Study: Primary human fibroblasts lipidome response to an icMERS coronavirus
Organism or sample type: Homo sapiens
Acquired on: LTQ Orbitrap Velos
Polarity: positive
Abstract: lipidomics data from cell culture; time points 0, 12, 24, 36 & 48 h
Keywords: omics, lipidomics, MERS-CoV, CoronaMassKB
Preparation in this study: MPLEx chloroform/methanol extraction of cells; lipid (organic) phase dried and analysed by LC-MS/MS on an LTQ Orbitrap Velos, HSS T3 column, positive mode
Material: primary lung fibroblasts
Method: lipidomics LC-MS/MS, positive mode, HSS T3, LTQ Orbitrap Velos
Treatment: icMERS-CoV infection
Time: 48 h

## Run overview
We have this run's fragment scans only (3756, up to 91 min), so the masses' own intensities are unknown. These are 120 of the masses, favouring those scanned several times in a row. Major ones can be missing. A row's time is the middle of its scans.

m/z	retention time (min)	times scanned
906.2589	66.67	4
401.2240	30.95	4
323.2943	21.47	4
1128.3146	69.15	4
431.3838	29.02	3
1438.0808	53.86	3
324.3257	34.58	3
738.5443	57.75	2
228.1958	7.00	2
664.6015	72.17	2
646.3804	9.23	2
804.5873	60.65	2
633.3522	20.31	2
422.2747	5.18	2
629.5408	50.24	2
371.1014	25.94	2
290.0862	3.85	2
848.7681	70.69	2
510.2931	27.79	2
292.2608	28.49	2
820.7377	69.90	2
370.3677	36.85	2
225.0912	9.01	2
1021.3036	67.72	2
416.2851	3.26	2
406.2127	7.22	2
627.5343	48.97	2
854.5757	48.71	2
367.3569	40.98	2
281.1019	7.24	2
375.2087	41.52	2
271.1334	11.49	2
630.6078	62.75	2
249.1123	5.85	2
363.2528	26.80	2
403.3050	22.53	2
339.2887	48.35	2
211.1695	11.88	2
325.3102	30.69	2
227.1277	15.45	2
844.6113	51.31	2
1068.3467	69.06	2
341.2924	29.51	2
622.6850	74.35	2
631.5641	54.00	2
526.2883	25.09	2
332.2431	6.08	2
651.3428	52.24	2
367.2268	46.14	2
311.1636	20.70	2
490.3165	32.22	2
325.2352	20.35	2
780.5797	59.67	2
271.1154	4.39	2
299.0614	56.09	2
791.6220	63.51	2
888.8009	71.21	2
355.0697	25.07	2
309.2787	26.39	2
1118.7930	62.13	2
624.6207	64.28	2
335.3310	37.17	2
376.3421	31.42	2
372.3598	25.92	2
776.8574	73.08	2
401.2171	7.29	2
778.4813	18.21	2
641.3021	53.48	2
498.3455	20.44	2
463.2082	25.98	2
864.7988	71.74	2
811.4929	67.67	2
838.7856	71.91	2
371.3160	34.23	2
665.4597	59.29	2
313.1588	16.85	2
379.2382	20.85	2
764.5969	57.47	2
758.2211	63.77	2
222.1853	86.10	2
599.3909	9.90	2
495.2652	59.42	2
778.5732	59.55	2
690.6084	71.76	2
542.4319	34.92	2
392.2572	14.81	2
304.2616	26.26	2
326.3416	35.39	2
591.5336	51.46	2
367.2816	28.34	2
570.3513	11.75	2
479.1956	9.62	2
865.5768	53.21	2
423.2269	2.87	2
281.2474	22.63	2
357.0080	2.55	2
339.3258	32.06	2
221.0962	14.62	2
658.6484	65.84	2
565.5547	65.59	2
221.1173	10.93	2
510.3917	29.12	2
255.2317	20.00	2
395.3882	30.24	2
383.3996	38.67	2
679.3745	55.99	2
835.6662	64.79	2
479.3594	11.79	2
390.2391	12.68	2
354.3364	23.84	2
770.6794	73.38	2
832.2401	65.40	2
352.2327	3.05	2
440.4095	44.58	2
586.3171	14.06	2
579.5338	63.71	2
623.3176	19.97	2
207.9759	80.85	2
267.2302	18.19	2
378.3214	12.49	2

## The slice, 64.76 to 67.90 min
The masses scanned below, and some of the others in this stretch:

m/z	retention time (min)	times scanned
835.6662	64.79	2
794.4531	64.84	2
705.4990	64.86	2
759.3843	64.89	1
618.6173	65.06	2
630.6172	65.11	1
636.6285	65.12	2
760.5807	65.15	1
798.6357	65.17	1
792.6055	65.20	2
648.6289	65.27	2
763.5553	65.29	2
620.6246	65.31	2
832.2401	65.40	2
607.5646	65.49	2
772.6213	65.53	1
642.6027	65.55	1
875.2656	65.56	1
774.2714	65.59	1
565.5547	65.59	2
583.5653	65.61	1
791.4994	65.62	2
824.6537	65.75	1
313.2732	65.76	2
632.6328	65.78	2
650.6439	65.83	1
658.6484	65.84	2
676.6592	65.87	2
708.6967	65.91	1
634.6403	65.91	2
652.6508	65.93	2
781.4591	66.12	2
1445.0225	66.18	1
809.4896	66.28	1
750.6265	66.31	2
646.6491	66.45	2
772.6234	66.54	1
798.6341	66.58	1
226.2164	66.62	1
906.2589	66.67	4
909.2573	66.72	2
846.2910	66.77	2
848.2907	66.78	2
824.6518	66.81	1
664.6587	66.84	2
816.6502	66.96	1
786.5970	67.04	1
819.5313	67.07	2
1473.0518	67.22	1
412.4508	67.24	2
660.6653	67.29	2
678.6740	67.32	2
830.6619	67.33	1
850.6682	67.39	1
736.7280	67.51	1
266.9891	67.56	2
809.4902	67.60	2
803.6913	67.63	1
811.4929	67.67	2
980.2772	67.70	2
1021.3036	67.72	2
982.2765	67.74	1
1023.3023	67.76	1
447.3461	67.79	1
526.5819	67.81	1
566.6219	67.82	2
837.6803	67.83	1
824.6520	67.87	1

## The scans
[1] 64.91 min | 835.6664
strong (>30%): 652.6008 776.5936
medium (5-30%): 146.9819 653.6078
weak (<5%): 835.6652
C47H93N2NaO6P+; most likely C47H93N2O6P as [M+Na]+. No structure assigned. Confidence 0.96. Class: Sphingolipids.
Assigned peaks:
146.9819 C2H5NaO4P+
776.5936 C44H84NNaO6P+
835.6652 C47H93N2NaO6P+ (precursor)

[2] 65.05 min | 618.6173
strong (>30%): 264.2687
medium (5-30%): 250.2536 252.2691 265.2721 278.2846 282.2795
The fragments point to ceramide: Cer 18:1;O2/23:0, C41H81NO3, [M+H-H2O]+.
Assigned peaks:
250.2536 C17H32N+
252.2691 C17H34N+
264.2687 C18H34N+
278.2846 C19H36N+
282.2795 C18H36NO+

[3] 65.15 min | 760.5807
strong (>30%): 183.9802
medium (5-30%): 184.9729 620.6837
Tentatively the lipid PC 34:1 (C42H82NO8P, [M+H]+). Confidence 0.60.

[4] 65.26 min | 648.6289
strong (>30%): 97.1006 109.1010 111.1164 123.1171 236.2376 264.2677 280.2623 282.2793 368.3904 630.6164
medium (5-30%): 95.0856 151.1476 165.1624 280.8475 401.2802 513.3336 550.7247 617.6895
Lipid: Cer 42:2;O2 (C42H81NO3, [M+H]+). Sum composition; the individual chains are not resolved.
Assigned peaks:
95.0856 C7H11+
97.1006 C7H13+
109.1010 C8H13+
111.1164 C8H15+
123.1171 C9H15+
151.1476 C11H19+
236.2376 C16H30N+
264.2677 C18H34N+
280.2623 C18H34NO+
282.2793 C18H36NO+
630.6164 C42H80NO2+

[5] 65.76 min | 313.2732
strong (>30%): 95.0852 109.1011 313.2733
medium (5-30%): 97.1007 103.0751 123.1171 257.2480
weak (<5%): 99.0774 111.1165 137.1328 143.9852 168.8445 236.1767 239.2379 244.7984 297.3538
Ion formula C19H37O3+; adduct and structure open. Confidence 1.00.
Assigned peaks:
95.0852 C7H11+
97.1007 C7H13+
103.0751 C5H11O2+
109.1011 C8H13+
111.1165 C8H15+
123.1171 C9H15+
137.1328 C10H17+
239.2379 C16H31O+
257.2480 C16H33O2+
313.2733 C19H37O3+ (precursor)

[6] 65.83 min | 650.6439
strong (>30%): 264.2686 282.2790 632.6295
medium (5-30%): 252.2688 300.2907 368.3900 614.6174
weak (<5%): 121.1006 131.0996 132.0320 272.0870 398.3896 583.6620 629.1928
[M+H]+ of Cer 18:1;O2/24:0, C42H83NO3 (rule-based lipid annotation).
Assigned peaks:
121.1006 C9H13+
252.2688 C17H34N+
264.2686 C18H34N+
282.2790 C18H36NO+
300.2907 C18H38NO2+
368.3900 C24H50NO+

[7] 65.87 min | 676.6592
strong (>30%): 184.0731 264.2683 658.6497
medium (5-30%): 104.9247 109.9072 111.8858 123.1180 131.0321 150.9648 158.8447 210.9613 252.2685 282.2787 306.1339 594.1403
Fragments are those of a ceramide. Mass fits Cer 18:1;O2/26:1, C44H85NO3, as [M+H]+. Double-bond positions are not determined.
Assigned peaks:
252.2685 C17H34N+
264.2683 C18H34N+
282.2787 C18H36NO+
658.6497 C44H84NO2+

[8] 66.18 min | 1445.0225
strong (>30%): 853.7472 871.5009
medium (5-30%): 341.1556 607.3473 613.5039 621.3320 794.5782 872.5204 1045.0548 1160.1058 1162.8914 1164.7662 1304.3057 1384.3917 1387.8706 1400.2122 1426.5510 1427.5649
Ion formula probably C79H148NO17P2+. Some main peaks are unassigned, so the spectrum may be mixed.

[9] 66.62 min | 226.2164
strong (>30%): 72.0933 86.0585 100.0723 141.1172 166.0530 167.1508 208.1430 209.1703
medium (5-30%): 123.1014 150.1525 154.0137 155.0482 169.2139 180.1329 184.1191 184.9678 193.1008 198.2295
Ion formula probably C14H28NO+. Some main peaks are unassigned, so the spectrum may be mixed.

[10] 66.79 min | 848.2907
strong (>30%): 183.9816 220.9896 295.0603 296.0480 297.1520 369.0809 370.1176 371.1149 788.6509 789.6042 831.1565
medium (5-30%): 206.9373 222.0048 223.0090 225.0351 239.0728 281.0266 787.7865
Likely siloxane background ion. A better scan would help confirm this. Confidence 0.93.

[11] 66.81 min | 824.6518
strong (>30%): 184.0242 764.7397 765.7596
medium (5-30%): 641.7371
Ion formula probably C48H91NO7P+. Some main peaks are unassigned, so the spectrum may be mixed.

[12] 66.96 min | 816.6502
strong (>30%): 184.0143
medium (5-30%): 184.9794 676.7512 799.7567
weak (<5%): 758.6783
Ion formula probably C46H91NO8P+. A better scan would help confirm this.

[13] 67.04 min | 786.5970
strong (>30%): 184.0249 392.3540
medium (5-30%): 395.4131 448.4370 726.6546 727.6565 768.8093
Ion formula probably C44H85NO8P+. A better scan would help confirm this.

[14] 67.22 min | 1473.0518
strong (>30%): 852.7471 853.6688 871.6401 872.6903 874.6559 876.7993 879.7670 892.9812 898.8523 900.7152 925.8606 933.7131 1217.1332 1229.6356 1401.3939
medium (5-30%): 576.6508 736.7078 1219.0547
Ion formula probably C81H152NO17P2+. Some main peaks are unassigned, so the spectrum may be mixed.

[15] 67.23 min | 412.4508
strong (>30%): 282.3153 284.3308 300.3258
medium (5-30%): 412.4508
C27H58NO+; most likely C27H58NO as [M]+. No structure assigned. Confidence 0.92. Class: Organonitrogen compounds.
Assigned peaks:
282.3153 C19H40N+
284.3308 C19H42N+
300.3258 C19H42NO+
412.4508 C27H58NO+ (precursor)

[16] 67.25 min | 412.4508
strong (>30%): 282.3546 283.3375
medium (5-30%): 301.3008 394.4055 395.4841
Ion formula C27H58NO+; adduct and structure open. A better scan would help confirm this. Some main peaks are unassigned, so the spectrum may be mixed.

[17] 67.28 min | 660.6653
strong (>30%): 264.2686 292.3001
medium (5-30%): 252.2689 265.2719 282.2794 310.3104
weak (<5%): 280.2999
Fragments are those of a ceramide. Mass fits Cer 44:1;O2, C44H87NO3, as [M+H-H2O]+.
Assigned peaks:
252.2689 C17H34N+
264.2686 C18H34N+
280.2999 C19H38N+
282.2794 C18H36NO+
292.3001 C20H38N+
310.3104 C20H40NO+

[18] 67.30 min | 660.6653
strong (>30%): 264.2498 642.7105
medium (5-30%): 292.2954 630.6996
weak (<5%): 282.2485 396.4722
Ion formula probably C44H86NO2+. Some main peaks are unassigned, so the spectrum may be mixed.

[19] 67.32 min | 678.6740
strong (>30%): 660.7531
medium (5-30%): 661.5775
Ion formula probably C44H88NO3+. A better scan would help confirm this. Some main peaks are unassigned, so the spectrum may be mixed.

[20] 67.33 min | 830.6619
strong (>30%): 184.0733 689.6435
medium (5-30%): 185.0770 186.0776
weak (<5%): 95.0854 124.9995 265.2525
Ion formula C47H93NO8P+; adduct and structure open. Confidence 0.97. Class: Glycerophospholipids.
Assigned peaks:
95.0854 C7H11+
124.9995 C2H6O4P+
184.0733 C5H15NO4P+
265.2525 C18H33O+
689.6435 C45H85O4+

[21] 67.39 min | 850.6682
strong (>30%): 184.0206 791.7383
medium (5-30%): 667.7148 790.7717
Ion formula probably C50H93NO7P+. Some main peaks are unassigned, so the spectrum may be mixed.

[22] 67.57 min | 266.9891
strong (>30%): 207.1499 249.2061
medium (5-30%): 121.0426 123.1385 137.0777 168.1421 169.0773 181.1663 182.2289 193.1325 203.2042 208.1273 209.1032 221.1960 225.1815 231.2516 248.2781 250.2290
Likely inorganic or metal-containing ion. A better scan would help confirm this. Confidence 0.78.

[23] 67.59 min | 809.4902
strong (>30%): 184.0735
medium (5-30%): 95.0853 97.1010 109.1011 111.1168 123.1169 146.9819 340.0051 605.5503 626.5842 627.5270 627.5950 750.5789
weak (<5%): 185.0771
Low-mass fragments fit 123.1169 C9H15+, 111.1168 C8H15+, 109.1011 C8H13+, 97.1010 C7H13+, 95.0853 C7H11+.

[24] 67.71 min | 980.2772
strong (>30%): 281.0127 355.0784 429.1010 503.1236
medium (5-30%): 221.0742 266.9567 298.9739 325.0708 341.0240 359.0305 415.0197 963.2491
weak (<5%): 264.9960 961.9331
Likely siloxane background ion. A better scan would help confirm this. Confidence 0.93.

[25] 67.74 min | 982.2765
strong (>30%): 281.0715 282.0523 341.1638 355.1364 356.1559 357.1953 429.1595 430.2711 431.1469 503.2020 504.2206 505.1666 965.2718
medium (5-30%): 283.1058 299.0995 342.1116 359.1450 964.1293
Likely siloxane background ion. A better scan would help confirm this. Confidence 0.93.

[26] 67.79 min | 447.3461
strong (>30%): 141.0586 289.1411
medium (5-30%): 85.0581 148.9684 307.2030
Ion formula probably C28H47O4+. A better scan would help confirm this. Some main peaks are unassigned, so the spectrum may be mixed.

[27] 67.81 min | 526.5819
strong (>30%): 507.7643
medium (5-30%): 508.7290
Likely inorganic or metal-containing ion. A better scan would help confirm this. Confidence 0.78.

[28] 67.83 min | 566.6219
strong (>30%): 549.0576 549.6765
Ion formula probably C38H80NO+. A better scan would help confirm this. Some main peaks are unassigned, so the spectrum may be mixed.

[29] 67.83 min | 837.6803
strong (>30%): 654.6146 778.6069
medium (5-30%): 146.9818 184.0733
Likely the lipid SM 42:1;O2 (C47H95N2O6P, [M+Na]+). Confidence 0.83.
Assigned peaks:
146.9818 C2H5NaO4P+
778.6069 C44H86NNaO6P+

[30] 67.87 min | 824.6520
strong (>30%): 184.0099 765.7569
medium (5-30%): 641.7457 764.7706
Ion formula probably C48H91NO7P+. A better scan would help confirm this. Some main peaks are unassigned, so the spectrum may be mixed.

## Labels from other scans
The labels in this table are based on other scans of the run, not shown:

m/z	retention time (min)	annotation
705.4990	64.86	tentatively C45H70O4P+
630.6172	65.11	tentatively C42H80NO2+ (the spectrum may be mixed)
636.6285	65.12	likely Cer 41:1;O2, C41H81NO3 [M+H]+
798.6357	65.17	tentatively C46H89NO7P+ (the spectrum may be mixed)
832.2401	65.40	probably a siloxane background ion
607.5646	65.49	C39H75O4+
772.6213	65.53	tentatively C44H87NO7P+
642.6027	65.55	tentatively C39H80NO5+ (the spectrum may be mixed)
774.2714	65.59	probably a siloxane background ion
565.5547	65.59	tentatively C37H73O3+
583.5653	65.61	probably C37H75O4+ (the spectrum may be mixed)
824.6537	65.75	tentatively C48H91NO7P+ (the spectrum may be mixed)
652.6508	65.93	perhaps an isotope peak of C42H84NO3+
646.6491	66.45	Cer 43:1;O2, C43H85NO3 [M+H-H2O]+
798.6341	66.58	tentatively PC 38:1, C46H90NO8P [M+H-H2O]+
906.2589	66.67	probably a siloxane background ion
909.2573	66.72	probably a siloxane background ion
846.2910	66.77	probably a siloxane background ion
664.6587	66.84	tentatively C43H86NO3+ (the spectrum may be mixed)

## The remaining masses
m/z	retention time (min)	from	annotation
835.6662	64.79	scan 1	probably C47H93N2O6P [M+Na]+
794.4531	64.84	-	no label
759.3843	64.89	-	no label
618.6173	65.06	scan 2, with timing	probably [M+H-H2O]+ of the molecule that gives 636.6285 (likely Cer 41:1;O2)
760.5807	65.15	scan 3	tentatively PC 34:1, C42H82NO8P [M+H]+
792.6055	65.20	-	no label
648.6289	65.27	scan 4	Cer 42:2;O2, C42H81NO3 [M+H]+
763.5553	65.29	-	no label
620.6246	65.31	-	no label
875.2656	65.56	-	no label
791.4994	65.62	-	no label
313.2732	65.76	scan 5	C19H37O3+
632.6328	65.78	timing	probably [M+H-H2O]+ of the molecule that gives 650.6439 (Cer 18:1;O2/24:0)
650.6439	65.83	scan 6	Cer 18:1;O2/24:0, C42H83NO3 [M+H]+
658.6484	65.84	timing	probably [M+H-H2O]+ of the molecule that gives 676.6592 (Cer 18:1;O2/26:1)
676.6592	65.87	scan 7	Cer 18:1;O2/26:1, C44H85NO3 [M+H]+
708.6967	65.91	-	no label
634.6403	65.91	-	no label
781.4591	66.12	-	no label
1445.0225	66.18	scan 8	tentatively C79H148NO17P2+ (the spectrum may be mixed)
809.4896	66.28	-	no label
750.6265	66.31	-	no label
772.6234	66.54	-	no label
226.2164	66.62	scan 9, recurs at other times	tentatively C14H28NO+ (the spectrum may be mixed) (perhaps background, or a peak's tail)
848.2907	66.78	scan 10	probably a siloxane background ion
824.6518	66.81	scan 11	tentatively C48H91NO7P+ (the spectrum may be mixed)
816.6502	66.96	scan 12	tentatively C46H91NO8P+
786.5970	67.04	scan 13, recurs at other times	tentatively C44H85NO8P+ (perhaps background, or a peak's tail)
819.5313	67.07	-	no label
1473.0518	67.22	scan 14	tentatively C81H152NO17P2+ (the spectrum may be mixed)
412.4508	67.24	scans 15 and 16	probably C27H58NO [M]+
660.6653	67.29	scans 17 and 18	Cer 44:1;O2, C44H87NO3 [M+H-H2O]+
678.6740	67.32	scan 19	tentatively C44H88NO3+ (the spectrum may be mixed)
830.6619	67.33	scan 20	C47H93NO8P+
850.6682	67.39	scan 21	tentatively C50H93NO7P+ (the spectrum may be mixed)
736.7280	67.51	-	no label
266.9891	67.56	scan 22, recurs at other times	probably an inorganic or metal-containing ion (perhaps background, or a peak's tail)
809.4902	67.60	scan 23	no label
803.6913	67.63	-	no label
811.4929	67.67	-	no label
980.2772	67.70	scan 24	probably a siloxane background ion
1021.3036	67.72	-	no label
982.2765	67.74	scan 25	probably a siloxane background ion
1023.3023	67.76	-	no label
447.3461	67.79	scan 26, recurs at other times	tentatively C28H47O4+ (the spectrum may be mixed) (perhaps background, or a peak's tail)
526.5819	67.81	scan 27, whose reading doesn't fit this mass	no label
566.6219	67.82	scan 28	tentatively C38H80NO+ (the spectrum may be mixed)
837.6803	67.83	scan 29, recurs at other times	likely SM 42:1;O2, C47H95N2O6P [M+Na]+ (perhaps background, or a peak's tail)
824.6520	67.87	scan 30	tentatively C48H91NO7P+ (the spectrum may be mixed)

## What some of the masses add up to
- At 65.12 min, 2 masses probably come from one molecule, likely Cer 41:1;O2 (C41H81NO3): 636.6285 [M+H]+ and 618.6173 [M+H-H2O]+.
- At 65.83 min, 2 masses probably come from one molecule, Cer 18:1;O2/24:0 (C42H83NO3): 650.6439 [M+H]+ and 632.6328 [M+H-H2O]+.
- At 65.87 min, 2 masses probably come from one molecule, Cer 18:1;O2/26:1 (C44H85NO3): 676.6592 [M+H]+ and 658.6484 [M+H-H2O]+.